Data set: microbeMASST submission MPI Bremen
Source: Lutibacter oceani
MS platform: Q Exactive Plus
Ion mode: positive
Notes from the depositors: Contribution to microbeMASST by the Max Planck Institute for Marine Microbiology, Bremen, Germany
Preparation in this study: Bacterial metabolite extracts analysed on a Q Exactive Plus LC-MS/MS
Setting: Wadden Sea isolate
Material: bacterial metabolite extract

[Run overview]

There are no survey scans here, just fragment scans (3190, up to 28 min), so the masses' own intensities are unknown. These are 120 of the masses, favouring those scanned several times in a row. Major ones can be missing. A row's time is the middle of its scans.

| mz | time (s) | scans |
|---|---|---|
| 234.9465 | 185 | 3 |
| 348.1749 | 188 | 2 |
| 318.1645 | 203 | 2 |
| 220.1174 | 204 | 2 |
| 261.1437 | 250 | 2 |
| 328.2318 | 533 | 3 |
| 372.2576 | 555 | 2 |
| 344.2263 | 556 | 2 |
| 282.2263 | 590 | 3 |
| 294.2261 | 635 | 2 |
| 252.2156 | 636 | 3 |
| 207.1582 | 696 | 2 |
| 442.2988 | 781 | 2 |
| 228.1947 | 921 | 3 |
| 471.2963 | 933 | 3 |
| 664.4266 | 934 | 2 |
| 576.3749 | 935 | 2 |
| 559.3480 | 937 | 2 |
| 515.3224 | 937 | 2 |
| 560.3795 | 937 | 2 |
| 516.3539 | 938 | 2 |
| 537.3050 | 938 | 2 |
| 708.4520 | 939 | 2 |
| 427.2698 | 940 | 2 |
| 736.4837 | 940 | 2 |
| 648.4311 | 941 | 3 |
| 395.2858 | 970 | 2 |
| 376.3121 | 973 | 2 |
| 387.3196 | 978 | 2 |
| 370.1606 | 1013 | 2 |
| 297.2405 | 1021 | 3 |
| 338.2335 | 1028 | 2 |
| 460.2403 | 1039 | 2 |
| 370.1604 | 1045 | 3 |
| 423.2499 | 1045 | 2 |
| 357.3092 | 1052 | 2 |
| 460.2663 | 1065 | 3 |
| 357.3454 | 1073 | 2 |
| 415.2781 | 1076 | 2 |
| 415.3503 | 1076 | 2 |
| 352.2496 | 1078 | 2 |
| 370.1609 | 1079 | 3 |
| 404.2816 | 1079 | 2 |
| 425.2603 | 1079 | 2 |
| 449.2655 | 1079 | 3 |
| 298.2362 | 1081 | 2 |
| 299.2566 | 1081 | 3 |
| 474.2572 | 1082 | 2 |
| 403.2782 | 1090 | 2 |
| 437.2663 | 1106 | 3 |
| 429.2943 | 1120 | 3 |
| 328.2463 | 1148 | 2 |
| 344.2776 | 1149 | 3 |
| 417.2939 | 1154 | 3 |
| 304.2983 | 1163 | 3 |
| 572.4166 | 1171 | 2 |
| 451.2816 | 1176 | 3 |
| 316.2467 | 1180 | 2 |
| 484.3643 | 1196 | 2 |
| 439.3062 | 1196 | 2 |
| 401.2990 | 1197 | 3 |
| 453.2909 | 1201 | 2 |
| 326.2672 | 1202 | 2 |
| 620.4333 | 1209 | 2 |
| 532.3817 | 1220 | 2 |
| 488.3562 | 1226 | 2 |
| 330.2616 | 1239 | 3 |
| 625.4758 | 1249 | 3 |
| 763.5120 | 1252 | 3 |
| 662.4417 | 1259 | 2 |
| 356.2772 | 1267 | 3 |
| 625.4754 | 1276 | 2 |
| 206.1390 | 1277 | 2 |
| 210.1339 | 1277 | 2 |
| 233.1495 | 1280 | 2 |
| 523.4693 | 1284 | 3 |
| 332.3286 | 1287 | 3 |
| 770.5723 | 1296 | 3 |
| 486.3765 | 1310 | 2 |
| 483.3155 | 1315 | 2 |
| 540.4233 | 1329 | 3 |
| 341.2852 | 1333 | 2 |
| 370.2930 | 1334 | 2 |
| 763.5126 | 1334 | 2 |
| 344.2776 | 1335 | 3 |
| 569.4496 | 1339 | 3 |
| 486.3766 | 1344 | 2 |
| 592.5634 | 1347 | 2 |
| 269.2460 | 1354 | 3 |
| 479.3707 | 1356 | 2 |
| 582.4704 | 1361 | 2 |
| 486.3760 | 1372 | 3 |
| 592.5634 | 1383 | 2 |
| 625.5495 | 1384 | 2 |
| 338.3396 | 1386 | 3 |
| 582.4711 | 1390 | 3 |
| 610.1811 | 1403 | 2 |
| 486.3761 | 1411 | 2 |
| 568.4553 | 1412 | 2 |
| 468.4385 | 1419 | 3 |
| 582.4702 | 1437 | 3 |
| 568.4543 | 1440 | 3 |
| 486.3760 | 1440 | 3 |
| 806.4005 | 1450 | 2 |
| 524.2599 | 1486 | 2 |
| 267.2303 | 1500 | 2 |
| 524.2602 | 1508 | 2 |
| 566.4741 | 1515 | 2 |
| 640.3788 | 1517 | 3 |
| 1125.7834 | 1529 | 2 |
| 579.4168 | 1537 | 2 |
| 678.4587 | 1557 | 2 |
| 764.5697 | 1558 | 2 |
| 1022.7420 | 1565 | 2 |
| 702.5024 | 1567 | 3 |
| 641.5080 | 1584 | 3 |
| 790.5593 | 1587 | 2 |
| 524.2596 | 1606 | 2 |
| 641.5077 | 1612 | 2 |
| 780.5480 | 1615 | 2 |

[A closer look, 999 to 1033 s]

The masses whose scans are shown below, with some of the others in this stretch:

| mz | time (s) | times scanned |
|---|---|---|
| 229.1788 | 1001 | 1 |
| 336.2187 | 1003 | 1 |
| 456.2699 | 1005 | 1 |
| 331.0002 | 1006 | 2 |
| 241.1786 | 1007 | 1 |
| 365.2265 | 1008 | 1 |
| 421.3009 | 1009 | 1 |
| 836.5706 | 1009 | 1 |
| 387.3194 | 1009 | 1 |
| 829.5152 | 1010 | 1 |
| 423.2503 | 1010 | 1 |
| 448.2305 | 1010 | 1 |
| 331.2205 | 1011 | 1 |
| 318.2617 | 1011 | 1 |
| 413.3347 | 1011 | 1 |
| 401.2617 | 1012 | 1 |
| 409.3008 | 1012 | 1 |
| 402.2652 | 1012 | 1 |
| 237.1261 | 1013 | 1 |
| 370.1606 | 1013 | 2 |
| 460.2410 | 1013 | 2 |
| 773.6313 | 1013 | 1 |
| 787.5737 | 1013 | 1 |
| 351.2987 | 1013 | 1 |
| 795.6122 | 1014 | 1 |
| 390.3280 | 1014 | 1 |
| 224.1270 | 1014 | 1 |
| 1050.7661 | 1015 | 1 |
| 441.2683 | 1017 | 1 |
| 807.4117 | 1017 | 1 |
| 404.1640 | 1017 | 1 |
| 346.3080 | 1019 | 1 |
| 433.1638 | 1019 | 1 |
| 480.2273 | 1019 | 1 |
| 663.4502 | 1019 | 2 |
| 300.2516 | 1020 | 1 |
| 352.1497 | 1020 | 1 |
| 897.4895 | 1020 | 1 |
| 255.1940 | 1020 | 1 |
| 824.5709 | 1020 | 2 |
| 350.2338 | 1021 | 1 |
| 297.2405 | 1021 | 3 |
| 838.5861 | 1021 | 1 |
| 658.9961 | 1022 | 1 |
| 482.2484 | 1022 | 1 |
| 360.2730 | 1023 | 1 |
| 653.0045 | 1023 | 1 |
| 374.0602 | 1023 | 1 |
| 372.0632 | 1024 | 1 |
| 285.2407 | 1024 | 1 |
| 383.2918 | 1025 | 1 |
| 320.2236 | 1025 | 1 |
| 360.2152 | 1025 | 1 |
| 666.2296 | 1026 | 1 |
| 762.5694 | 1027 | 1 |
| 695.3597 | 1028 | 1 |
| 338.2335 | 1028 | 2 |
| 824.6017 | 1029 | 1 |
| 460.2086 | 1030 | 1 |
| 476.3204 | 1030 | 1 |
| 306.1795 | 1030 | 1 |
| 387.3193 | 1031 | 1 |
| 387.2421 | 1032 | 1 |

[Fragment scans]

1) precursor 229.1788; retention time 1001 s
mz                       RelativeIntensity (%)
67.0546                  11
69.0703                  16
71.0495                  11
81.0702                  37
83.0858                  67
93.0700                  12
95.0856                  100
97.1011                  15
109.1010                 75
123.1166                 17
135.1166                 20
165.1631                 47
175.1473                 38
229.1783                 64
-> Composition C13H25O3+; not identified further. Likely class: Fatty Acyls.
Peak assignments:
- 67.0546 C5H7+
- 69.0703 C5H9+
- 71.0495 C4H7O+
- 81.0702 C6H9+
- 83.0858 C6H11+
- 93.0700 C7H9+
- 95.0856 C7H11+
- 97.1011 C7H13+
- 109.1010 C8H13+
- 123.1166 C9H15+
- 135.1166 C10H15+
- 165.1631 C12H21+ loss of CH2O2 + H2O
- 175.1473 C13H19+ loss of 3 H2O
- 229.1783 C13H25O3+ precursor

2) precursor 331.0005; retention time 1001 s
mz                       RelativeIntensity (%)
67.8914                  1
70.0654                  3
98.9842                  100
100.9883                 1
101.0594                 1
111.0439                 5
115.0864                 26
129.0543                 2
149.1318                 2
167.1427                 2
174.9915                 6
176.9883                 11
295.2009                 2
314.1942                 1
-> Small ions: 115.0864 C5H11N2O+, 111.0439 C6H7O2+.

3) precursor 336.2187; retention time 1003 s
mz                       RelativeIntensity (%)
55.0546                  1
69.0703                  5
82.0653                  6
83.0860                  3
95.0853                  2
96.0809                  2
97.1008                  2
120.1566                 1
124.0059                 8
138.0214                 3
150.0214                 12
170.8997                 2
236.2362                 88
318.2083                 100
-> Ion C16H34NO4S+; neutral C16H33NO4S, RDBE 1; structure open.
Peak assignments:
- 69.0703 C5H9+
- 82.0653 C5H8N+
- 124.0059 C2H6NO3S+
- 150.0214 C4H8NO3S+
- 236.2362 C16H30N+
- 318.2083 C16H32NO3S+ loss of H2O

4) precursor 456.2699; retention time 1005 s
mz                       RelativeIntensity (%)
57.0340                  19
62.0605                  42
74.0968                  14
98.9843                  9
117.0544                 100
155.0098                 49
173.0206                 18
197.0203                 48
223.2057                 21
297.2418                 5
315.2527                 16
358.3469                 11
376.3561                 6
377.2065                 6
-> Neutral losses: C2H8NO4P to 315.2527. Candidate ion formulas, none certain: C20H43NO8P+, score 0.74. If right, neutral C20H42NO8P, [M+H]+. Assuming C20H43NO8P+: fragments: 377.2065 C18H34O6P+, 315.2527 C18H35O4+, 297.2418 C18H33O3+, 223.2057 C15H27O+, 197.0203 C5H10O6P+, 173.0206 C3H10O6P+, 155.0098 C3H8O5P+, 117.0544 C5H9O3+, 98.9843 H4O4P+, 74.0968 C4H12N+, 62.0605 C2H8NO+, 57.0340 C3H5O+.

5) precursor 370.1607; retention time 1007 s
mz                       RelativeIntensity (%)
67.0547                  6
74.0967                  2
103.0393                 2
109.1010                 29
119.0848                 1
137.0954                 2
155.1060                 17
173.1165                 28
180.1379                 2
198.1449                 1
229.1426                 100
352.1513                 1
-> Composition C14H29NO8P+; not identified further. Likely class: Glycerophospholipids.
Peak assignments:
- 67.0547 C5H7+
- 109.1010 C8H13+
- 155.1060 C9H15O2+
- 173.1165 C9H17O3+
- 229.1426 C12H21O4+

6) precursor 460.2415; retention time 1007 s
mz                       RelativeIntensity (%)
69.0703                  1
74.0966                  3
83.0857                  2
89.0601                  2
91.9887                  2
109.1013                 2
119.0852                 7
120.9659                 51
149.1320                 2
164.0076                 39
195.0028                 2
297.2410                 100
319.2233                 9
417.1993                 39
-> Lipid LPE 15:1 (C20H40NO7P, [M+Na]+); chains and positions are not fixed.
Peak assignments:
- 119.0852 C9H11+
- 164.0076 C2H8NNaO4P+
- 297.2410 C18H33O3+
- 319.2233 C18H32NaO3+
- 417.1993 C18H35NaO7P+ loss of C2H5N

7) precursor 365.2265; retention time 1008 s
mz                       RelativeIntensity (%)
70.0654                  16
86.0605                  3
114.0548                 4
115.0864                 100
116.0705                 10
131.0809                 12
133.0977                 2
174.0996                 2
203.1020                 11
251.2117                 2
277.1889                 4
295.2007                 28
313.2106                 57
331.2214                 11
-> Candidate ion formulas, none certain: C16H33N2O7+, score 0.70. Assuming C16H33N2O7+: assigned product ions: 203.1020 C8H15N2O4+, 131.0809 C5H11N2O2+, 116.0705 C5H10NO2+, 115.0864 C5H11N2O+, 114.0548 C5H8NO2+, 70.0654 C4H8N+.

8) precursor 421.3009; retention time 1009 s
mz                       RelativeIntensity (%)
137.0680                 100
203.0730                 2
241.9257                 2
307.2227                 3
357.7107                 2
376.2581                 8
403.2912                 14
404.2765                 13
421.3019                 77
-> Ion C22H42N2NaO4+, likely [M+Na]+ of C22H42N2O4; structure open. Likely class: Carboxylic acids and derivatives.
Peak assignments:
- 137.0680 C5H10N2NaO+
- 403.2912 C22H40N2NaO3+ loss of H2O
- 404.2765 C22H39NNaO4+ loss of NH3
- 421.3019 C22H42N2NaO4+ precursor

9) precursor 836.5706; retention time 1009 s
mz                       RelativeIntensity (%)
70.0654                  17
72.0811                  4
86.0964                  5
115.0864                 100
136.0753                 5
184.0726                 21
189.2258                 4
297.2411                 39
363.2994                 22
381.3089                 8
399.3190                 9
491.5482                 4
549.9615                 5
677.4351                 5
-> Small ions: 136.0753 C8H10NO+, 115.0864 C5H11N2O+, 86.0964 C5H12N+, 70.0654 C4H8N+.

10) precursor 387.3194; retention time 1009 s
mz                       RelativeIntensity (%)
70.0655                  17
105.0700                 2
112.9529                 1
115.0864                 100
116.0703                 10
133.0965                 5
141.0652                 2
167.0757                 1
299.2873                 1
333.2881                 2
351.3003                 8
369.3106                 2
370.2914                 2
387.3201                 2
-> Composition C21H43N2O4+; not identified further. Likely class: Carboxylic acids and derivatives.
Peak assignments:
- 70.0655 C4H8N+
- 115.0864 C5H11N2O+
- 116.0703 C5H10NO2+
- 133.0965 C5H13N2O2+
- 351.3003 C21H39N2O2+ loss of 2 H2O
- 387.3201 C21H43N2O4+ precursor

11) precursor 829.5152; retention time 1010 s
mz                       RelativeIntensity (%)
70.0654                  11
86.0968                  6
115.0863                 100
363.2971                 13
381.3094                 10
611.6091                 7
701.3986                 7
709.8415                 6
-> Small ions: 115.0863 C5H11N2O+, 86.0968 C5H12N+, 70.0654 C4H8N+.

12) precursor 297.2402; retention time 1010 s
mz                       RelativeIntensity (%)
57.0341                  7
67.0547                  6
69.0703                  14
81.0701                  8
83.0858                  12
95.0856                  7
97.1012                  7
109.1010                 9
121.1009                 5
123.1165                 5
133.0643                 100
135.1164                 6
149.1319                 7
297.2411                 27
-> Composition C18H33O3+; not identified further.
Peak assignments:
- 57.0341 C3H5O+
- 67.0547 C5H7+
- 69.0703 C5H9+
- 81.0701 C6H9+
- 83.0858 C6H11+
- 95.0856 C7H11+
- 97.1012 C7H13+
- 109.1010 C8H13+
- 121.1009 C9H13+
- 123.1165 C9H15+
- 133.0643 C9H9O+
- 135.1164 C10H15+
- 149.1319 C11H17+
- 297.2411 C18H33O3+ precursor

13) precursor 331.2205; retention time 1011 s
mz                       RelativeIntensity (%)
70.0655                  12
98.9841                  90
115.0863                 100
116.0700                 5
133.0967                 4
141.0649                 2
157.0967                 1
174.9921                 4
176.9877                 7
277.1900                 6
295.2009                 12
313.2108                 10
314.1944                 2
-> Neutral losses: 2 H2O to 295.2009. Small ions: 116.0700 C5H10NO2+, 115.0863 C5H11N2O+, 70.0655 C4H8N+.

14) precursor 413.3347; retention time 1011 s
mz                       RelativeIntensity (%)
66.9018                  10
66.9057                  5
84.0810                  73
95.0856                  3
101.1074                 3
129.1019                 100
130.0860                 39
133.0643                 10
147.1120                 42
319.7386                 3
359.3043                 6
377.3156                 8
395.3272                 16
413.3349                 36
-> Tentatively (3-hydroxyheptadecenoyl)lysine, CCCCCCCCCCCCCCC(=O)CC(=O)NC(CCCCN)C(=O)O or a related isomer (C23H44N2O4, [M+H]+).
Peak assignments:
- 84.0810 C5H10N+
- 129.1019 C6H13N2O+
- 130.0860 C6H12NO2+
- 133.0643 C9H9O+
- 147.1120 C6H15N2O2+
- 359.3043 C23H39N2O+ loss of 3 H2O
- 377.3156 C23H41N2O2+ loss of 2 H2O
- 395.3272 C23H43N2O3+ loss of H2O
- 413.3349 C23H45N2O4+ precursor

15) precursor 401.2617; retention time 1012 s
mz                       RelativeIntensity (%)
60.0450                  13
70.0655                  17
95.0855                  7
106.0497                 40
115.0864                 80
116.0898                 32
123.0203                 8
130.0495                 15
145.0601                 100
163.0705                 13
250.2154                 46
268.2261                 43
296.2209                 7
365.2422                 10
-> Candidate ion formulas, none certain: C20H37N2O6+, score 0.83. If right, neutral C20H36N2O6, [M+H]+. Assuming C20H37N2O6+: peaks explained: 365.2422 C20H33N2O4+, 296.2209 C17H30NO3+, 268.2261 C16H30NO2+, 250.2154 C16H28NO+, 163.0705 C5H11N2O4+, 145.0601 C5H9N2O3+, 130.0495 C5H8NO3+, 115.0864 C5H11N2O+, 106.0497 C3H8NO3+, 95.0855 C7H11+, 70.0655 C4H8N+, 60.0450 C2H6NO+.

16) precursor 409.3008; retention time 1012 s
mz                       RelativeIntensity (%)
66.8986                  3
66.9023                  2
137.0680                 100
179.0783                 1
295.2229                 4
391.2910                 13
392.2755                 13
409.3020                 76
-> Ion C21H42N2NaO4+, likely [M+Na]+ of C21H42N2O4; structure open.
Peak assignments:
- 137.0680 C5H10N2NaO+
- 391.2910 C21H40N2NaO3+ loss of H2O
- 392.2755 C21H39NNaO4+ loss of NH3
- 409.3020 C21H42N2NaO4+ precursor

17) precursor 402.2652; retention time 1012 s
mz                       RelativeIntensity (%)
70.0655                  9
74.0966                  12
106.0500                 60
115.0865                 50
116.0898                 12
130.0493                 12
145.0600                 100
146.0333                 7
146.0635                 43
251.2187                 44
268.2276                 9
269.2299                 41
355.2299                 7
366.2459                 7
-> Small ions: 145.0600 C5H9N2O3+, 130.0493 C5H8NO3+, 115.0865 C5H11N2O+, 106.0500 C3H8NO3+, 74.0966 C4H12N+, 70.0655 C4H8N+.

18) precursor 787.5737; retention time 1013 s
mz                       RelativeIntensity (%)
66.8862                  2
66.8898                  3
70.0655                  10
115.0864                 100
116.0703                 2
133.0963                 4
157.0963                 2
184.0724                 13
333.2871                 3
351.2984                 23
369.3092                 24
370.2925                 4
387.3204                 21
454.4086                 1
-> Small ions: 115.0864 C5H11N2O+, 70.0655 C4H8N+.

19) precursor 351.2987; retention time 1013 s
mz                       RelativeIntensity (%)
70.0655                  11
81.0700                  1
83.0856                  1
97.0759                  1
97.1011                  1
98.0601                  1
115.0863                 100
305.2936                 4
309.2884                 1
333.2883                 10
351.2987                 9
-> Composition C21H39N2O2+; not identified further.
Peak assignments:
- 70.0655 C4H8N+
- 115.0863 C5H11N2O+
- 305.2936 C20H37N2+ loss of CH2O2
- 333.2883 C21H37N2O+ loss of H2O
- 351.2987 C21H39N2O2+ precursor

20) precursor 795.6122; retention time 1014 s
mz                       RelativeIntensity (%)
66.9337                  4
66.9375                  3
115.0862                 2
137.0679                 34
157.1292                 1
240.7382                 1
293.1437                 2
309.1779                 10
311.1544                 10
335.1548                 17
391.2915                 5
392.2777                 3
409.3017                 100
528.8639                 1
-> Appears at about the same time as scan 16, and together they fit one molecule, C21H42N2O4, as [M+Na]+ there and [2M+Na]+ here. The ion is then C42H84N4NaO8+.
Peak assignments:
- 137.0679 C5H10N2NaO+
- 309.1779 C14H26N2NaO4+

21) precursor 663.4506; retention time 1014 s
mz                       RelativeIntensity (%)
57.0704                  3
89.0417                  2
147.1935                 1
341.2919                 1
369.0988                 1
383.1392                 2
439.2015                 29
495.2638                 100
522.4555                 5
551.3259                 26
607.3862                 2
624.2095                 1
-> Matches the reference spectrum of Tris(2,4-di-tert-butylphenyl)phosphate. Formula C42H63O4P, ion [M+H]+, structure CC(C)(C)c1ccc(OP(=O)(Oc2ccc(C(C)(C)C)cc2C(C)(C)C)Oc2ccc(C(C)(C)C)cc2C(C)(C)C)c(C(C)(C)C)c1. Belongs to Organic acids and derivatives / Organic phosphoric acids and derivatives.
Peak assignments:
- 383.1392 C22H24O4P+
- 439.2015 C26H32O4P+
- 495.2638 C30H40O4P+
- 551.3259 C34H48O4P+

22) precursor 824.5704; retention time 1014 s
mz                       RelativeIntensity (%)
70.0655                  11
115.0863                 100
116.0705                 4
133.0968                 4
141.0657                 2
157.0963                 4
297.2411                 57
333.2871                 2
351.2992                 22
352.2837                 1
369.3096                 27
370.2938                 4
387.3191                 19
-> Small ions: 115.0863 C5H11N2O+, 70.0655 C4H8N+.

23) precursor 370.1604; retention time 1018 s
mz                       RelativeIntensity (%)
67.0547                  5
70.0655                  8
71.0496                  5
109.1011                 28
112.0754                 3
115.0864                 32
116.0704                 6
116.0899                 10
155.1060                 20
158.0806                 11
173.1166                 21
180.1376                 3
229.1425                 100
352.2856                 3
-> A weak lead: LPE 9:1;O, C14H28NO8P, [M+H]+.
Peak assignments:
- 67.0547 C5H7+
- 70.0655 C4H8N+
- 71.0496 C4H7O+
- 109.1011 C8H13+
- 116.0704 C5H10NO2+
- 155.1060 C9H15O2+
- 158.0806 C7H12NO3+
- 173.1166 C9H17O3+
- 229.1425 C12H21O4+

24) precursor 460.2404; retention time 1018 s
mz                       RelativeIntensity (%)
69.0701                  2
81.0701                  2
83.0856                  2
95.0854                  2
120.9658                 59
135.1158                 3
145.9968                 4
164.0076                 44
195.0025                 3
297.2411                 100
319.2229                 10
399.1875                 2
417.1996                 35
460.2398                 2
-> Composition C20H40NNaO7P+; not identified further. Likely class: Glycerophospholipids.
Peak assignments:
- 164.0076 C2H8NNaO4P+
- 297.2411 C18H33O3+
- 319.2229 C18H32NaO3+
- 417.1996 C18H35NaO7P+ loss of C2H5N
- 460.2398 C20H40NNaO7P+ precursor

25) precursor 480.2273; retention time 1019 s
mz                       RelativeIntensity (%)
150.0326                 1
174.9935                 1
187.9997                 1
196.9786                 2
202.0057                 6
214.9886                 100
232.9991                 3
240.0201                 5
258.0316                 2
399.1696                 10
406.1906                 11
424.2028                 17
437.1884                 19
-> Candidate ion formulas, none certain: C28H35NO4P+, score 0.34.

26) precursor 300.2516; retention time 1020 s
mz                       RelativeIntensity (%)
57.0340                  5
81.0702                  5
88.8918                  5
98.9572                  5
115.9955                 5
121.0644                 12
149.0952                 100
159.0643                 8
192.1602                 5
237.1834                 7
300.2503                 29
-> Ion formula probably C17H34NO3+. This ion alone may not settle the call.
Peak assignments:
- 57.0340 C3H5O+
- 81.0702 C6H9+
- 121.0644 C8H9O+
- 149.0952 C10H13O+
- 300.2503 C17H34NO3+ precursor

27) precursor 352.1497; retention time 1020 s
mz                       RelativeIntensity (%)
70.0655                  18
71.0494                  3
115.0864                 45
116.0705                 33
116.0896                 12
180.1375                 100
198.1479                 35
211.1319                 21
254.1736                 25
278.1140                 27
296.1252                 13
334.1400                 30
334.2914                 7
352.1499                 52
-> Composition C14H27NO7P+; not identified further. This ion alone may not settle the call.
Peak assignments:
- 70.0655 C4H8N+
- 116.0705 C5H10NO2+
- 180.1375 C11H18NO+
- 198.1479 C11H20NO2+
- 211.1319 C12H19O3+
- 254.1736 C14H24NO3+ loss of H3PO4
- 278.1140 C11H21NO5P+ loss of C3H6O2
- 296.1252 C11H23NO6P+ loss of C3H4O
- 334.1400 C14H25NO6P+ loss of H2O
- 352.1499 C14H27NO7P+ precursor

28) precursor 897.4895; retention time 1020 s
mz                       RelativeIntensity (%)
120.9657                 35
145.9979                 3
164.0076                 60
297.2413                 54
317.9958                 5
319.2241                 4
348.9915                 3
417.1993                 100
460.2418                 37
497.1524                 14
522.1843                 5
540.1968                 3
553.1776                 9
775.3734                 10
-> Probably LPE 15:1, C20H40NO7P, as [2M+Na]+. This ion alone may not settle the call.
Peak assignments:
- 164.0076 C2H8NNaO4P+
- 319.2241 C18H32NaO3+
- 460.2418 C20H40NNaO7P+

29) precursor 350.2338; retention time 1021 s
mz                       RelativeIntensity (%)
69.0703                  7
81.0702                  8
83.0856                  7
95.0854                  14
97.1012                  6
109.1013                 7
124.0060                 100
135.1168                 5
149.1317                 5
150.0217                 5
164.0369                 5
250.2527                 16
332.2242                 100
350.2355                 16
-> Ion C17H36NO4S+, likely [M+H]+ of C17H35NO4S; structure open.
Peak assignments:
- 69.0703 C5H9+
- 81.0702 C6H9+
- 83.0856 C6H11+
- 95.0854 C7H11+
- 97.1012 C7H13+
- 109.1013 C8H13+
- 124.0060 C2H6NO3S+
- 135.1168 C10H15+
- 149.1317 C11H17+
- 150.0217 C4H8NO3S+
- 164.0369 C5H10NO3S+
- 250.2527 C17H32N+
- 332.2242 C17H34NO3S+ loss of H2O
- 350.2355 C17H36NO4S+ precursor

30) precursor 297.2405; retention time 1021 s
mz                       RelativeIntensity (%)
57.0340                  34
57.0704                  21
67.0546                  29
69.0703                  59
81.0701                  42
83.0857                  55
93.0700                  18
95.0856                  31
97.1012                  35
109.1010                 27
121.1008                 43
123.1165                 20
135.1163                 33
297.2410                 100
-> Composition C18H33O3+; not identified further. Likely class: Glycerolipids.
Peak assignments:
- 57.0340 C3H5O+
- 57.0704 C4H9+
- 67.0546 C5H7+
- 69.0703 C5H9+
- 81.0701 C6H9+
- 83.0857 C6H11+
- 93.0700 C7H9+
- 95.0856 C7H11+
- 97.1012 C7H13+
- 109.1010 C8H13+
- 121.1008 C9H13+
- 123.1165 C9H15+
- 135.1163 C10H15+
- 297.2410 C18H33O3+ precursor

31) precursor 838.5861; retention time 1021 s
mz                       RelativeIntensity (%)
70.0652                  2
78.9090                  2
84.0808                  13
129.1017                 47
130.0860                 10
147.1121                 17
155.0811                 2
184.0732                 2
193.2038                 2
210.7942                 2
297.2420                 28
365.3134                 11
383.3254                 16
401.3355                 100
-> Small ions: 147.1121 C6H15N2O2+, 130.0860 C6H12NO2+, 84.0808 C5H10N+.

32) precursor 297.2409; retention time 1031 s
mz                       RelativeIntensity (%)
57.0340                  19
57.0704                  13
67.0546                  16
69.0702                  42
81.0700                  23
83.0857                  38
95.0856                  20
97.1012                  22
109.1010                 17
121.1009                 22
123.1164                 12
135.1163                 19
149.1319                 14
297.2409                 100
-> Composition C18H33O3+; not identified further. Likely class: Glycerolipids.
Peak assignments:
- 57.0340 C3H5O+
- 57.0704 C4H9+
- 67.0546 C5H7+
- 69.0702 C5H9+
- 81.0700 C6H9+
- 83.0857 C6H11+
- 95.0856 C7H11+
- 97.1012 C7H13+
- 109.1010 C8H13+
- 121.1009 C9H13+
- 123.1164 C9H15+
- 135.1163 C10H15+
- 149.1319 C11H17+
- 297.2409 C18H33O3+ precursor

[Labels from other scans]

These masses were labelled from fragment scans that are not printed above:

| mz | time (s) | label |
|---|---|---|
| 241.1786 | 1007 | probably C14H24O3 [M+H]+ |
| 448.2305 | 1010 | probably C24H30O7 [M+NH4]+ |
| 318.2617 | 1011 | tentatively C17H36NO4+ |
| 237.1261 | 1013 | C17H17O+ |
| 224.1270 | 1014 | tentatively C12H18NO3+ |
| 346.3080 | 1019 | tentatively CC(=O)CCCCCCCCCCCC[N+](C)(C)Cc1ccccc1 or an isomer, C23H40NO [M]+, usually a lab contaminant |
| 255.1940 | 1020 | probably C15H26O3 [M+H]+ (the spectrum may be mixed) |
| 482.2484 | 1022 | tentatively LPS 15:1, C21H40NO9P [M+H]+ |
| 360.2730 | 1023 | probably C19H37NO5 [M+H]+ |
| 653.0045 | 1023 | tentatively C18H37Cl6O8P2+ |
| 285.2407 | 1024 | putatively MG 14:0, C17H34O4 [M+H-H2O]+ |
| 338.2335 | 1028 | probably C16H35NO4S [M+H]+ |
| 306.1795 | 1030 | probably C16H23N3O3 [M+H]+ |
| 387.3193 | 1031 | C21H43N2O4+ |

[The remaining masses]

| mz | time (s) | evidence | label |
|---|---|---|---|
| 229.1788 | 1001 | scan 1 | C13H25O3+ |
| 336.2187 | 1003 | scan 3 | C16H34NO4S+ |
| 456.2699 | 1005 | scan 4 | unknown |
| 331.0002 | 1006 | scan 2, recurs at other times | unknown (perhaps background, or a peak's tail) |
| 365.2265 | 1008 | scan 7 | unknown |
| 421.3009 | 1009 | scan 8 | probably C22H42N2O4 [M+Na]+ |
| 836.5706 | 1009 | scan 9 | unknown |
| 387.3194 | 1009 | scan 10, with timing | probably [M+H]+ of the molecule that gives 409.3008 (C21H42N2O4) |
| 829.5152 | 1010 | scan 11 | unknown |
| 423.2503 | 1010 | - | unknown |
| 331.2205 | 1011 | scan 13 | unknown |
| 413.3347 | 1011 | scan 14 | tentatively (3-hydroxyheptadecenoyl)lysine or an isomer, C23H44N2O4 [M+H]+ |
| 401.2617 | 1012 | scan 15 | unknown |
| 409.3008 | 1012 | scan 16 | probably C21H42N2O4 [M+Na]+ |
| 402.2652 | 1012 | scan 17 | unknown |
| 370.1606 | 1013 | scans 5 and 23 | tentatively LPE 9:1;O, C14H28NO8P [M+H]+ |
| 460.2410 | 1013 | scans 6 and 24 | LPE 15:1, C20H40NO7P [M+Na]+ |
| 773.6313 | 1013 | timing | probably [2M+H]+ of the molecule that gives 409.3008 (C21H42N2O4) |
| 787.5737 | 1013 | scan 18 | unknown |
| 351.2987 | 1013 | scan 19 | C21H39N2O2+ |
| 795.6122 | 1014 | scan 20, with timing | probably [2M+Na]+ of the molecule that gives 409.3008 (C21H42N2O4) |
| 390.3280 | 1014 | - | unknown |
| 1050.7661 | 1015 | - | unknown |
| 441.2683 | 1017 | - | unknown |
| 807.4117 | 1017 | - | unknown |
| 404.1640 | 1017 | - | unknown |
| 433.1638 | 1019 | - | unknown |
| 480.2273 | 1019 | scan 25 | unknown |
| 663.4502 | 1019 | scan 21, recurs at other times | putatively Tris(2,4-di-tert-butylphenyl)phosphate, C42H63O4P [M+H]+, usually a lab contaminant (perhaps background, or a peak's tail) |
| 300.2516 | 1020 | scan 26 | tentatively C17H34NO3+ |
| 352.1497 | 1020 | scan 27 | probably C14H27NO7P+ |
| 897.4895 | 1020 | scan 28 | likely LPE 15:1, C20H40NO7P [2M+Na]+ |
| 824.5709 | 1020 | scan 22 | unknown |
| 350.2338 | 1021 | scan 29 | probably C17H35NO4S [M+H]+ |
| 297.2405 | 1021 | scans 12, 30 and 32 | C18H33O3+ |
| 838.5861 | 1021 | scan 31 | unknown |
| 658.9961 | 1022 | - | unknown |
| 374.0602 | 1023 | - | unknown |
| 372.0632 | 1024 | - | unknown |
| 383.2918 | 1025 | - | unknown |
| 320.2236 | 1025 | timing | probably [M+H-H2O]+ of the molecule that gives 338.2335 (C16H35NO4S) |
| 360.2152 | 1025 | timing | probably [M+Na]+ of the molecule that gives 338.2335 (C16H35NO4S) |
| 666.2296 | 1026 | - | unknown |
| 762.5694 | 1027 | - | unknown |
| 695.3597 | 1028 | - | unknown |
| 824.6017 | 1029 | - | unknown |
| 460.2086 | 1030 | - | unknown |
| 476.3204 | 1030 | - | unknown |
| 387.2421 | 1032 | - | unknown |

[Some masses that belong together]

- At 1012 s, 4 masses probably come from one molecule, C21H42N2O4: 409.3008 [M+Na]+, 387.3194 [M+H]+, 773.6313 [2M+H]+ and 795.6122 [2M+Na]+.
- At 1028 s, 3 masses probably come from one molecule, C16H35NO4S: 338.2335 [M+H]+, 360.2152 [M+Na]+ and 320.2236 [M+H-H2O]+.